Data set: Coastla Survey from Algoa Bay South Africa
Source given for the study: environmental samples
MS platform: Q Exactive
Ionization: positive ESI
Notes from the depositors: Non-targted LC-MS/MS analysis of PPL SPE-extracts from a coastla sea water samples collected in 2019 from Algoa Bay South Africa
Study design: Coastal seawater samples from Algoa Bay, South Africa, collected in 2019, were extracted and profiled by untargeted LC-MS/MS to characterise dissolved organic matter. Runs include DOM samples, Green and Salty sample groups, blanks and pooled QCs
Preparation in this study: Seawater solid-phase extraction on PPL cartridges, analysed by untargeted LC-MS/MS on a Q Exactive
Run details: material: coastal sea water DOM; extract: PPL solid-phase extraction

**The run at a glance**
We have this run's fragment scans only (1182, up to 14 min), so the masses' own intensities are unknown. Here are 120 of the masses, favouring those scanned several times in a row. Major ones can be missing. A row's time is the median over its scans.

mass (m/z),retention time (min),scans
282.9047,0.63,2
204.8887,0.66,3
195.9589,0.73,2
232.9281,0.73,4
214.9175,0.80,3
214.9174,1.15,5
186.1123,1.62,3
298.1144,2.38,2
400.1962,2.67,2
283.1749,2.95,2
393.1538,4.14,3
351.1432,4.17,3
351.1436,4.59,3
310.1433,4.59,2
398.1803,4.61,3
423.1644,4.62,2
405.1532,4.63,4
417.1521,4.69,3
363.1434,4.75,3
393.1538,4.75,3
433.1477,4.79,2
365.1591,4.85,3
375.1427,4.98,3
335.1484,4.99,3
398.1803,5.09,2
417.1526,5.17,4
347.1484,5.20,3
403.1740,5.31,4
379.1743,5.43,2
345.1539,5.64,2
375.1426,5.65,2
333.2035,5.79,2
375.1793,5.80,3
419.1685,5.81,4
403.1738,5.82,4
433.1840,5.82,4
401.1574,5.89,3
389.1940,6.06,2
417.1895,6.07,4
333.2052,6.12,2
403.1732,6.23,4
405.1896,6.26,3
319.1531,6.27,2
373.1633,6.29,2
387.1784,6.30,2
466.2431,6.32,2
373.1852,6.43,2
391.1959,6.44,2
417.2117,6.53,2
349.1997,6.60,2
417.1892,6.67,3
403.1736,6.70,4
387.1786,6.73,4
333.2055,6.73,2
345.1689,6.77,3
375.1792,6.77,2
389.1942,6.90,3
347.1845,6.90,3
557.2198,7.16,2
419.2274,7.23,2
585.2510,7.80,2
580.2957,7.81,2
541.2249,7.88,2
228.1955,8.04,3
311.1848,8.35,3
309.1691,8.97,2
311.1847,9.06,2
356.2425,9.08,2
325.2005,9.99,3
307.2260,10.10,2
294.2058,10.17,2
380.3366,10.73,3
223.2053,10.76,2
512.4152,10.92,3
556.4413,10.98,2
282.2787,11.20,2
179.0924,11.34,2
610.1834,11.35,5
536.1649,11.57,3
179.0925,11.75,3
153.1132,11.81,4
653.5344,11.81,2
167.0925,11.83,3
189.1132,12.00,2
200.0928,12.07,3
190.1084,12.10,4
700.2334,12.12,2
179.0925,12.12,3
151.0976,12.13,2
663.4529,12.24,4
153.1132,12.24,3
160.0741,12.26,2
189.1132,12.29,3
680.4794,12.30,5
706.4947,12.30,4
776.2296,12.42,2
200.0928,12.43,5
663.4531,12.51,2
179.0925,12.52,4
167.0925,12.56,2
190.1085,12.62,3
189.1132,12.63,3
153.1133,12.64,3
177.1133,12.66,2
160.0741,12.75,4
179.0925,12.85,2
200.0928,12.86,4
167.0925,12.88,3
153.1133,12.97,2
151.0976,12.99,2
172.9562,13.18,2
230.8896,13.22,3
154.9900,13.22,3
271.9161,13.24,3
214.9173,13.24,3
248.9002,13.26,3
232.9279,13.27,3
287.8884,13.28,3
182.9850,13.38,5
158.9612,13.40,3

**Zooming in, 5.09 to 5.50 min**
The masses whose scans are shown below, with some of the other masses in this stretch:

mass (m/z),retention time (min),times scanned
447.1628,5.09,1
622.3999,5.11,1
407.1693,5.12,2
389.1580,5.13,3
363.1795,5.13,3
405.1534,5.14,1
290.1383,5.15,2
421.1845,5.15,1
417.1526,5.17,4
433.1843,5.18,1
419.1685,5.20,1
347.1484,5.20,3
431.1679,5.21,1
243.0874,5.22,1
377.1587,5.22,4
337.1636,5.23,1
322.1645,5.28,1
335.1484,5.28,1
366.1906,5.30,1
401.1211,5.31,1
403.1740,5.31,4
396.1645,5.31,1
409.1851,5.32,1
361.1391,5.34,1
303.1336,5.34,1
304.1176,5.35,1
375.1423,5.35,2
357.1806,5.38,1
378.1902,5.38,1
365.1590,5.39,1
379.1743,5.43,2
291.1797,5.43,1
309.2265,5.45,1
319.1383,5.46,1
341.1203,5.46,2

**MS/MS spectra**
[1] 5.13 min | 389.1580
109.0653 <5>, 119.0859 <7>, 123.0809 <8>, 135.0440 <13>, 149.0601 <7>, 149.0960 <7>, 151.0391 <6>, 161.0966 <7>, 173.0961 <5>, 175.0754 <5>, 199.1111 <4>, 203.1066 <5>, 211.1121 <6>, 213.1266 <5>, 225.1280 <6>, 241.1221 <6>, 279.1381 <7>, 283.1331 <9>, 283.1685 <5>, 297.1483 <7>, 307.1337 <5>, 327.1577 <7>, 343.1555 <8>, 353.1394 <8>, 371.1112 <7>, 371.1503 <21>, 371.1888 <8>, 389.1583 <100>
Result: Best ion formula, uncertain: C21H25O7+.
Fragment ions:
389.1583 precursor
371.1503 C21H23O6+ (loss of H2O)
353.1394 C21H21O5+ (loss of 2 H2O)
343.1555 C20H23O5+ (loss of CH2O2)
307.1337 C20H19O3+
297.1483 C19H21O3+ (loss of C2H4O4)
283.1331 C18H19O3+
279.1381 C19H19O2+
241.1221 C16H17O2+
225.1280 C16H17O+
211.1121 C15H15O+
203.1066 C13H15O2+
199.1111 C14H15O+
175.0754 C11H11O2+
173.0961 C12H13O+
161.0966 C11H13O+
151.0391 C8H7O3+
149.0960 C10H13O+
149.0601 C9H9O2+
135.0440 C8H7O2+
123.0809 C8H11O+
119.0859 C9H11+
109.0653 C7H9O+

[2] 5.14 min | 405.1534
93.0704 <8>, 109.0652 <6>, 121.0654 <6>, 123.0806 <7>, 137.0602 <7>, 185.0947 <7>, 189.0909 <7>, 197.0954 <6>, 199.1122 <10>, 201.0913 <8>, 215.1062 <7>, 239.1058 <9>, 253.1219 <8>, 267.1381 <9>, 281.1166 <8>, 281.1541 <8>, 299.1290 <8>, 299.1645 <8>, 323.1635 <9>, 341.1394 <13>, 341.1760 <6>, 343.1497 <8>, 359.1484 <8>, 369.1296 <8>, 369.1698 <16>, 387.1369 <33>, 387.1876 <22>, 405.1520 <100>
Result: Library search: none. No formula scored well. Mass differences fit CH2O2 to 359.1484, CH2O2 + H2O to 341.1394. Fragments with one fitting formula: 137.0602 C8H9O2+, 123.0806 C8H11O+, 121.0654 C8H9O+, 109.0652 C7H9O+, 93.0704 C7H9+.

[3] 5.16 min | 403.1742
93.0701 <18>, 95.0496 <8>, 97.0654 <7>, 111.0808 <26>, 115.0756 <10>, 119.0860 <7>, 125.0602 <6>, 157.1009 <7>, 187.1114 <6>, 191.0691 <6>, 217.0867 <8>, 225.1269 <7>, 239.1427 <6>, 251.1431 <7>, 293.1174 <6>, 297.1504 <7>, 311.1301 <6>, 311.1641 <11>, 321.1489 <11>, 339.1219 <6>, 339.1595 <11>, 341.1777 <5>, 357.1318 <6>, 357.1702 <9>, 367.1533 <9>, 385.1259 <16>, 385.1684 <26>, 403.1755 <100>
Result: C22H27O7+; most likely C22H26O7 as [M+H]+. No structure assigned.
Fragment ions:
403.1755 precursor
367.1533 C22H23O5+ (loss of 2 H2O)
357.1702 C21H25O5+ (loss of CH2O2)
339.1595 C21H23O4+ (loss of CH2O2 + H2O)
339.1219 C20H19O5+
321.1489 C21H21O3+
311.1641 C20H23O3+ (loss of C2H4O4)
293.1174 C19H17O3+
251.1431 C18H19O+
239.1427 C17H19O+
225.1269 C16H17O+
217.0867 C13H13O3+
187.1114 C13H15O+
157.1009 C12H13+
125.0602 C7H9O2+
119.0860 C9H11+
115.0756 C6H11O2+
111.0808 C7H11O+
97.0654 C6H9O+
95.0496 C6H7O+
93.0701 C7H9+

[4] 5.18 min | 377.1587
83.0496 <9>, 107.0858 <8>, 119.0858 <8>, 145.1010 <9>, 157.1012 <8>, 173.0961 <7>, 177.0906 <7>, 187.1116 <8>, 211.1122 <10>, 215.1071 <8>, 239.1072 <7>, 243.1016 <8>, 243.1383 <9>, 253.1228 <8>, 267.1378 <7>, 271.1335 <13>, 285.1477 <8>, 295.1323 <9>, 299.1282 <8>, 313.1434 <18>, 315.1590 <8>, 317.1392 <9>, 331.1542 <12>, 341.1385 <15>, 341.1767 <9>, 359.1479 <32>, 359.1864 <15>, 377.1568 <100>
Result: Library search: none. No formula scored well. Mass differences fit 2 H2O to 341.1385, CH2O2 to 331.1542, C2H4O2 to 317.1392, CH2O2 + H2O to 313.1434. Fragments with one fitting formula: 157.1012 C12H13+, 145.1010 C11H13+, 119.0858 C9H11+, 107.0858 C8H11+, 83.0496 C5H7O+.

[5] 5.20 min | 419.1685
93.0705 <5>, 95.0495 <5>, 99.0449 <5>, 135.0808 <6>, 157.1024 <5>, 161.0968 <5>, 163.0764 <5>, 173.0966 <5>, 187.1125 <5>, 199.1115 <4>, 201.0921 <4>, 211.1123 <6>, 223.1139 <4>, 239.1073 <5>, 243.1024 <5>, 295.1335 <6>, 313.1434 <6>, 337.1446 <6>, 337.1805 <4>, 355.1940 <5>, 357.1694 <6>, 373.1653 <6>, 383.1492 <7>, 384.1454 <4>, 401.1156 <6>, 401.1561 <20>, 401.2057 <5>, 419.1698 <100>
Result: Best ion formula, uncertain: C22H27O8+. This scan alone may not settle the call.
Fragment ions:
419.1698 precursor
383.1492 C22H23O6+ (loss of 2 H2O)
373.1653 C21H25O6+ (loss of CH2O2)
357.1694 C21H25O5+ (loss of CH2O3)
337.1446 C21H21O4+
313.1434 C19H21O4+
295.1335 C19H19O3+
243.1024 C15H15O3+
239.1073 C16H15O2+
211.1123 C15H15O+
201.0921 C13H13O2+
199.1115 C14H15O+
187.1125 C13H15O+
173.0966 C12H13O+
163.0764 C10H11O2+
161.0968 C11H13O+
157.1024 C12H13+
135.0808 C9H11O+
99.0449 C5H7O2+
95.0495 C6H7O+
93.0705 C7H9+

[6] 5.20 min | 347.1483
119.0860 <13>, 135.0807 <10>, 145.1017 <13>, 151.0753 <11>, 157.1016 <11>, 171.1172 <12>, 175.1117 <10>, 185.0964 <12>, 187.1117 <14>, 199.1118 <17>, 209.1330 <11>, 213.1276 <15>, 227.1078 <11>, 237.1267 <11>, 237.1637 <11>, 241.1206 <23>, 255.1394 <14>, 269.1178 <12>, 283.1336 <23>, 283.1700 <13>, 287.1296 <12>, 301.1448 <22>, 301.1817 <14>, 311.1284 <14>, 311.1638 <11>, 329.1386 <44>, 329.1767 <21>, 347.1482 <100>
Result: C19H23O6+; most likely C19H22O6 as [M+H]+. No structure assigned.
Fragment ions:
347.1482 precursor
329.1386 C19H21O5+ (loss of H2O)
311.1284 C19H19O4+ (loss of 2 H2O)
301.1448 C18H21O4+ (loss of CH2O2)
283.1336 C18H19O3+ (loss of CH2O2 + H2O)
269.1178 C17H17O3+ (loss of C2H6O3)
255.1394 C17H19O2+ (loss of C2H4O4)
227.1078 C15H15O2+
213.1276 C15H17O+
209.1330 C16H17+
199.1118 C14H15O+
187.1117 C13H15O+
185.0964 C13H13O+
175.1117 C12H15O+
171.1172 C13H15+
157.1016 C12H13+
151.0753 C9H11O2+
145.1017 C11H13+
135.0807 C9H11O+
119.0860 C9H11+

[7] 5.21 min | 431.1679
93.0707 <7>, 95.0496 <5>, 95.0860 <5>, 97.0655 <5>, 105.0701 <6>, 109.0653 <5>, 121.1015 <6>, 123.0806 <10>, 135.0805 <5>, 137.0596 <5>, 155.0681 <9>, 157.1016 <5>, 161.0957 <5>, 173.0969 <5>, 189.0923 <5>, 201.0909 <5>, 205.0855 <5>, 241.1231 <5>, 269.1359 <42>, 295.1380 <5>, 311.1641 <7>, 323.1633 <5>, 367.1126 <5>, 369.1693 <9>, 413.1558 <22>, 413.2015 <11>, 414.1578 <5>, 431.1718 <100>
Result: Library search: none. No formula scored well. Fragments with one fitting formula: 157.1016 C12H13+, 135.0805 C9H11O+, 123.0806 C8H11O+, 121.1015 C9H13+, 109.0653 C7H9O+, 105.0701 C8H9+, 97.0655 C6H9O+, 95.0860 C7H11+, 95.0496 C6H7O+, 93.0707 C7H9+.

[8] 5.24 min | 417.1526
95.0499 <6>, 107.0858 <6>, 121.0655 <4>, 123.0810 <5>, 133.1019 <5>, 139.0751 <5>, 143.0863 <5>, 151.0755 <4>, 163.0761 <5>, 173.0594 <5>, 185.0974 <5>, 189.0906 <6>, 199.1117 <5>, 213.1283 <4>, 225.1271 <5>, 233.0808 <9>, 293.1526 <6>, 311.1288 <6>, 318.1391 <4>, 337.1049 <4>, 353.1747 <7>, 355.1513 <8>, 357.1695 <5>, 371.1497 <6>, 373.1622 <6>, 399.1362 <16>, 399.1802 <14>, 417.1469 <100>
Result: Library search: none. No formula scored well. Fragments with one fitting formula: 143.0863 C11H11+, 133.1019 C10H13+, 123.0810 C8H11O+, 121.0655 C8H9O+, 107.0858 C8H11+, 95.0499 C6H7O+.

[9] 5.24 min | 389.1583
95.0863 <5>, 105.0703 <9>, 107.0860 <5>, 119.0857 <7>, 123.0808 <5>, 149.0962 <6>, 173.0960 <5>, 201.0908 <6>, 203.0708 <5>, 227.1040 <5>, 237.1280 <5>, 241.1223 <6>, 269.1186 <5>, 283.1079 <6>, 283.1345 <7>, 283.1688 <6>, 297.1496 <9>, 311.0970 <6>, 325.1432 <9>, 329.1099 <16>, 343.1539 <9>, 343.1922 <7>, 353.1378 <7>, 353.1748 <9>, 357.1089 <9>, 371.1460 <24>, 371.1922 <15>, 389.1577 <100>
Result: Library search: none. No formula scored well. Mass differences fit 2 H2O to 353.1378, CH2O2 to 343.1539, CH2O2 + H2O to 325.1432. Fragments with one fitting formula: 149.0962 C10H13O+, 123.0808 C8H11O+, 119.0857 C9H11+, 107.0860 C8H11+, 105.0703 C8H9+, 95.0863 C7H11+.

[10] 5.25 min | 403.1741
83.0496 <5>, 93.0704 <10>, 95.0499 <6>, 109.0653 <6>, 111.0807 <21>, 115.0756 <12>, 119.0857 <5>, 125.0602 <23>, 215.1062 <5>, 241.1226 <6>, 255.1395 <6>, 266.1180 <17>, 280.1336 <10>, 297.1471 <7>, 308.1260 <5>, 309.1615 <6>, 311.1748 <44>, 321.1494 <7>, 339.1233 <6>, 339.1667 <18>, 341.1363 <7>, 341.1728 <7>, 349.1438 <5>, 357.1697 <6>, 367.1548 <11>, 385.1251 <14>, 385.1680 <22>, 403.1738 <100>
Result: Best ion formula, uncertain: C22H27O7+.
Fragment ions:
403.1738 precursor
367.1548 C22H23O5+ (loss of 2 H2O)
357.1697 C21H25O5+ (loss of CH2O2)
349.1438 C22H21O4+ (loss of 3 H2O)
339.1233 C20H19O5+
321.1494 C21H21O3+
308.1260 C16H20O6+•
255.1395 C17H19O2+
241.1226 C16H17O2+
215.1062 C14H15O2+
125.0602 C7H9O2+
119.0857 C9H11+
115.0756 C6H11O2+
111.0807 C7H11O+
109.0653 C7H9O+
95.0499 C6H7O+
93.0704 C7H9+
83.0496 C5H7O+

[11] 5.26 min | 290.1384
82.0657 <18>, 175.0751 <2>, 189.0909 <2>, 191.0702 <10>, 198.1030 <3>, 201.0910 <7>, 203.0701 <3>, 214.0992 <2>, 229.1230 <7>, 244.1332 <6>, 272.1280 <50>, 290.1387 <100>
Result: C16H20NO4+; most likely C16H19NO4 as [M+H]+. No structure assigned.
Fragment ions:
290.1387 precursor
272.1280 C16H18NO3+ (loss of H2O)
244.1332 C15H18NO2+ (loss of CH2O2)
229.1230 C15H17O2+ (loss of CH3NO2)
203.0701 C12H11O3+ (loss of C4H9NO)
201.0910 C13H13O2+ (loss of C3H7NO2)
191.0702 C11H11O3+ (loss of C5H9NO)
189.0909 C12H13O2+
175.0751 C11H11O2+
82.0657 C5H8N+

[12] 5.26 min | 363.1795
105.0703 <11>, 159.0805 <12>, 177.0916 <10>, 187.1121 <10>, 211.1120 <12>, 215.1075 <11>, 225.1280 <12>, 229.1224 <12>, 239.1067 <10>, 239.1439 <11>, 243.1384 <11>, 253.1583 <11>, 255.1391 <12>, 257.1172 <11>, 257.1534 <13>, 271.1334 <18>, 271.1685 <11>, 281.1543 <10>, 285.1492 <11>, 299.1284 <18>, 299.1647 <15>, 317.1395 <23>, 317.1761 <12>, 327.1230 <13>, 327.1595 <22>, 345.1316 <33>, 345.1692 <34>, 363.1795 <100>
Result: C20H27O6+; most likely C20H26O6 as [M+H]+. No structure assigned.
Fragment ions:
363.1795 precursor
345.1692 C20H25O5+ (loss of H2O)
327.1595 C20H23O4+ (loss of 2 H2O)
317.1761 C19H25O4+ (loss of CH2O2)
317.1395 C18H21O5+ (loss of C2H6O)
299.1647 C19H23O3+ (loss of CH2O2 + H2O)
299.1284 C18H19O4+
285.1492 C18H21O3+ (loss of C2H6O3)
281.1543 C19H21O2+
271.1334 C17H19O3+ (loss of C3H8O3)
257.1534 C17H21O2+
257.1172 C16H17O3+
255.1391 C17H19O2+
253.1583 C18H21O+
243.1384 C16H19O2+
239.1439 C17H19O+
229.1224 C15H17O2+
225.1280 C16H17O+
215.1075 C14H15O2+
211.1120 C15H15O+
187.1121 C13H15O+
177.0916 C11H13O2+
159.0805 C11H11O+
105.0703 C8H9+

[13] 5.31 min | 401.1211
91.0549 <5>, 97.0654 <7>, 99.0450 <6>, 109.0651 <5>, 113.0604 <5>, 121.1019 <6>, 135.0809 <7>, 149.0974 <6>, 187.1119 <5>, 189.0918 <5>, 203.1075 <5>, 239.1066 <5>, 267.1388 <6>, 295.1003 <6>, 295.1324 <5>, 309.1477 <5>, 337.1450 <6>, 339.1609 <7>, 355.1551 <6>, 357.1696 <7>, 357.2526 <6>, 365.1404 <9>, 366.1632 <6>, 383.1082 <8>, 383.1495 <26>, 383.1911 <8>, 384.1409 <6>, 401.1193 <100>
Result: C19H22NaO8+; most likely C19H22O8 as [M+Na]+. No structure assigned. Another ion of the same compound would help confirm this.
Fragment ions:
401.1193 precursor
239.1066 C16H15O2+
203.1075 C13H15O2+
189.0918 C12H13O2+
187.1119 C13H15O+
135.0809 C9H11O+
121.1019 C9H13+
113.0604 C6H9O2+
109.0651 C7H9O+
99.0450 C5H7O2+
97.0654 C6H9O+
91.0549 C7H7+

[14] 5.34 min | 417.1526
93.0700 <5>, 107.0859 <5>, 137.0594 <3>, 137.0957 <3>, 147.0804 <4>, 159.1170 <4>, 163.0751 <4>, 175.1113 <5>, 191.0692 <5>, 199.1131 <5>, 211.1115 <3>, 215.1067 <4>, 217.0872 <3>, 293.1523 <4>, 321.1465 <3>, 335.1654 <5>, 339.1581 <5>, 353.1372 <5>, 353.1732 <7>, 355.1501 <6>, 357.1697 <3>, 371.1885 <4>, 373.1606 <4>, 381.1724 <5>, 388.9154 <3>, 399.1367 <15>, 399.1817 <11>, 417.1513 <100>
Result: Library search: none. No formula scored well. Mass differences fit CH2O2 + H2O to 353.1372. Fragments with one fitting formula: 159.1170 C12H15+, 107.0859 C8H11+, 93.0700 C7H9+.

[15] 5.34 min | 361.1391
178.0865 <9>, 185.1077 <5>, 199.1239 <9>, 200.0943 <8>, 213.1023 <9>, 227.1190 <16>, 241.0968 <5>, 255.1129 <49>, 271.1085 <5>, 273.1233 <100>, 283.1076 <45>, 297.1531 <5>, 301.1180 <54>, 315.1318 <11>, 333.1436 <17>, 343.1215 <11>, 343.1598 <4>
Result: C18H21N2O6+; most likely C18H20N2O6 as [M+H]+. No structure assigned.
Fragment ions:
333.1436 C17H21N2O5+ (loss of CO)
301.1180 C16H17N2O4+ (loss of C2H4O2)
283.1076 C16H15N2O3+ (loss of C2H6O3)
273.1233 C15H17N2O3+ (loss of C3H4O3)
271.1085 C15H15N2O3+ (loss of C3H6O3)
255.1129 C15H15N2O2+
241.0968 C14H13N2O2+
227.1190 C14H15N2O+
213.1023 C13H13N2O+
199.1239 C13H15N2+
185.1077 C12H13N2+
178.0865 C10H12NO2+
Chance of each structure for C18H20N2O6 [M+H]+:
CC1=C(CCC(=O)O)C(=Cc2[nH]c(C=O)c(C)c2CCC(=O)O)NC1=O (in silico), p=0.09
Cc1c(-c2[nH]c(C=O)c(CCC(=O)O)c2C)[nH]c(C=O)c1CCC(=O)O (in silico), p=0.03
Cc1c(C=O)[nH]c(-c2[nH]c(C=O)c(C)c2CCC(=O)O)c1CCC(=O)O (in silico), p=0.03
not listed, p=0.85

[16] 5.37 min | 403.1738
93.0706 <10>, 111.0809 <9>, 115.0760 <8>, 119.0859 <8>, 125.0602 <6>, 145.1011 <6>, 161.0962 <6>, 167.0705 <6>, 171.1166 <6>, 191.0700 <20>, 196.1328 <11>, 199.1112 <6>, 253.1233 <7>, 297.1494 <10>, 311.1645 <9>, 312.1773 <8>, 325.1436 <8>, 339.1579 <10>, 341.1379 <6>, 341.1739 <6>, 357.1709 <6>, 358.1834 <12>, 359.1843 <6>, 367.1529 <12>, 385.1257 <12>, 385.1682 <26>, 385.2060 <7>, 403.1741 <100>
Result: Best ion formula, uncertain: C22H27O7+.
Fragment ions:
403.1741 precursor
357.1709 C21H25O5+ (loss of CH2O2)
341.1739 C21H25O4+ (loss of CH2O3)
341.1379 C20H21O5+ (loss of C2H6O2)
325.1436 C20H21O4+ (loss of C2H6O3)
311.1645 C20H23O3+ (loss of C2H4O4)
297.1494 C19H21O3+
253.1233 C17H17O2+
199.1112 C14H15O+
191.0700 C11H11O3+
171.1166 C13H15+
167.0705 C9H11O3+
161.0962 C11H13O+
145.1011 C11H13+
125.0602 C7H9O2+
119.0859 C9H11+
115.0760 C6H11O2+
111.0809 C7H11O+
93.0706 C7H9+

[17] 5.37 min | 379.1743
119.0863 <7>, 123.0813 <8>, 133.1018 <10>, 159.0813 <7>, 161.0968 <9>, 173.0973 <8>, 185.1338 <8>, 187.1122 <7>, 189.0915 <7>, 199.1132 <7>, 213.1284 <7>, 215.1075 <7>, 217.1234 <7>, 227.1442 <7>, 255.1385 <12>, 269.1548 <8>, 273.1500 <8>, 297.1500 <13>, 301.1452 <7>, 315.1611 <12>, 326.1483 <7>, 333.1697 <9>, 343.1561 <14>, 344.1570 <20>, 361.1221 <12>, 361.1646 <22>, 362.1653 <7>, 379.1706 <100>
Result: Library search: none. No formula scored well. Mass differences fit H2O to 361.1646, CH2O2 to 333.1697, C6H10O5 to 217.1234. Fragments with one fitting formula: 133.1018 C10H13+, 123.0813 C8H11O+, 119.0863 C9H11+.

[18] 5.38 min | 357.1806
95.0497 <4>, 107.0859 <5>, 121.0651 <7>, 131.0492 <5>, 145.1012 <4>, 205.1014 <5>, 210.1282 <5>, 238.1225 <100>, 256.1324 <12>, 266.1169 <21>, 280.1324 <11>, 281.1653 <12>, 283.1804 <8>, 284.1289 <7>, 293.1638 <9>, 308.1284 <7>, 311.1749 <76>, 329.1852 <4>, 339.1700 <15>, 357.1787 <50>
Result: C20H25N2O4+; most likely C20H24N2O4 as [M+H]+. No structure assigned.
Fragment ions:
357.1787 precursor
339.1700 C20H23N2O3+ (loss of H2O)
329.1852 C19H25N2O3+ (loss of CO)
311.1749 C19H23N2O2+ (loss of CH2O2)
308.1284 C19H18NO3+
284.1289 C17H18NO3+ (loss of C3H7NO)
283.1804 C18H23N2O+ (loss of C2H2O3)
281.1653 C18H21N2O+ (loss of C2H4O3)
266.1169 C17H16NO2+ (loss of C3H9NO2)
238.1225 C16H16NO+
210.1282 C15H16N+
205.1014 C16H13+
145.1012 C11H13+
131.0492 C9H7O+
121.0651 C8H9O+
107.0859 C8H11+
95.0497 C6H7O+

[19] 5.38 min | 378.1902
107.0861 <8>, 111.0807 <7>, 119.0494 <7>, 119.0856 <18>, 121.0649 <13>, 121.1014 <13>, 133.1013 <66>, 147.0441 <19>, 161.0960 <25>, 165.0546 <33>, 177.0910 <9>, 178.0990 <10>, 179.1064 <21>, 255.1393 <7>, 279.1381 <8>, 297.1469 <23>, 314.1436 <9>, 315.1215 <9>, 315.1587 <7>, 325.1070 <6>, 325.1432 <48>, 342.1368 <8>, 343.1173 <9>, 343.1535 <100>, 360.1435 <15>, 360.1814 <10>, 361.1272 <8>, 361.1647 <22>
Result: C20H28NO6+; most likely C20H24O6 as [M+NH4]+. No structure assigned. Class: Prenol lipids.
Fragment ions:
361.1647 C20H25O6+ (loss of NH3)
360.1814 C20H26NO5+ (loss of H2O)
343.1535 C20H23O5+ (loss of H2O + NH3)
325.1432 C20H21O4+ (loss of 2 H2O + NH3)
315.1587 C19H23O4+ (loss of CH5NO2)
279.1381 C19H19O2+
255.1393 C17H19O2+
179.1064 C11H15O2+
178.0990 C11H14O2+•
177.0910 C11H13O2+
165.0546 C9H9O3+
161.0960 C11H13O+
147.0441 C9H7O2+
133.1013 C10H13+
121.1014 C9H13+
121.0649 C8H9O+
119.0856 C9H11+
119.0494 C8H7O+
111.0807 C7H11O+
107.0861 C8H11+

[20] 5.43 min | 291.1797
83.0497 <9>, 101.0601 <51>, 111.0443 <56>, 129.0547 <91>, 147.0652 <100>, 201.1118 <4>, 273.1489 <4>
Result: C14H27O6+; most likely C14H26O6 as [M+H]+. No structure assigned. Class: Fatty Acyls.
Fragment ions:
201.1118 C10H17O4+ (loss of C4H10O2)
147.0652 C6H11O4+
129.0547 C6H9O3+
111.0443 C6H7O2+
101.0601 C5H9O2+
83.0497 C5H7O+

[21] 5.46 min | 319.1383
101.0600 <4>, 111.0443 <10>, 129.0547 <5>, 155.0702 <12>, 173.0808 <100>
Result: C14H23O8+; most likely C14H22O8 as [M+H]+. No structure assigned.
Fragment ions:
173.0808 C8H13O4+
155.0702 C8H11O3+
129.0547 C6H9O3+
111.0443 C6H7O2+
101.0600 C5H9O2+
Chance of each structure for C14H22O8 [M+H]+:
6-[2-(5-carboxypentanoyloxy)ethoxy]-6-oxohexanoic acid, O=C(O)CCCCC(=O)OCCOC(=O)CCCCC(=O)O, p=0.43
not listed, p=0.57

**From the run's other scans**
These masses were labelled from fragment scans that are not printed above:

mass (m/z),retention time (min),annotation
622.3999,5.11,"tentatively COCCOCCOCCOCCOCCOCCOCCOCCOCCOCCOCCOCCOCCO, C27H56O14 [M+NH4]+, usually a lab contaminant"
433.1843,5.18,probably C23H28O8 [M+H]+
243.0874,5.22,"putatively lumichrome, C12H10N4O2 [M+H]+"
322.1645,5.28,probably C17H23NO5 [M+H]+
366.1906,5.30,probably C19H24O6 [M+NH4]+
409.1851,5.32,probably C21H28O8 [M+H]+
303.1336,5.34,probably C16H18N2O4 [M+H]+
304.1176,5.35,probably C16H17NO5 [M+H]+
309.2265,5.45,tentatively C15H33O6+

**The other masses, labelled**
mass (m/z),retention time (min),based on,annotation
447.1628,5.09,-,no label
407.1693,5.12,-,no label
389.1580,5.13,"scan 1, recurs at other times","tentatively C21H25O7+ (perhaps background, or a peak's tail)"
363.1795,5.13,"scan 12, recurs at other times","probably C20H26O6 [M+H]+ (perhaps background, or a peak's tail)"
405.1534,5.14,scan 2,no label
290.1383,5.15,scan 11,probably C16H19NO4 [M+H]+
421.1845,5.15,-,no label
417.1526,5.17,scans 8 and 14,no label
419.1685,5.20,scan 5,tentatively C22H27O8+
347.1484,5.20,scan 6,probably C19H22O6 [M+H]+
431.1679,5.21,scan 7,no label
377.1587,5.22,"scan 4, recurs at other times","no label (perhaps background, or a peak's tail)"
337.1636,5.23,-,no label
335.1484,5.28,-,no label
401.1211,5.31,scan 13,probably C19H22O8 [M+Na]+
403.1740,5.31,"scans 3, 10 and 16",probably C22H26O7 [M+H]+
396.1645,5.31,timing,probably [M+NH4]+ of the molecule that gives 401.1211 (C19H22O8)
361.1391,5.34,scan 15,probably C18H20N2O6 [M+H]+
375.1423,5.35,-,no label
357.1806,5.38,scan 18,probably C20H24N2O4 [M+H]+
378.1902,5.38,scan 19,probably C20H24O6 [M+NH4]+
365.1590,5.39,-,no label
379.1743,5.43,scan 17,no label
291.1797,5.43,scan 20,probably C14H26O6 [M+H]+
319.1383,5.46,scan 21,probably C14H22O8 [M+H]+
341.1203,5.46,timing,probably [M+Na]+ of the molecule that gives 319.1383 (C14H22O8)

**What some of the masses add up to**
- At 5.31 min, 2 masses probably come from one molecule, C19H22O8: 401.1211 [M+Na]+ and 396.1645 [M+NH4]+.
- At 5.46 min, 2 masses probably come from one molecule, C14H22O8: 319.1383 [M+H]+ and 341.1203 [M+Na]+.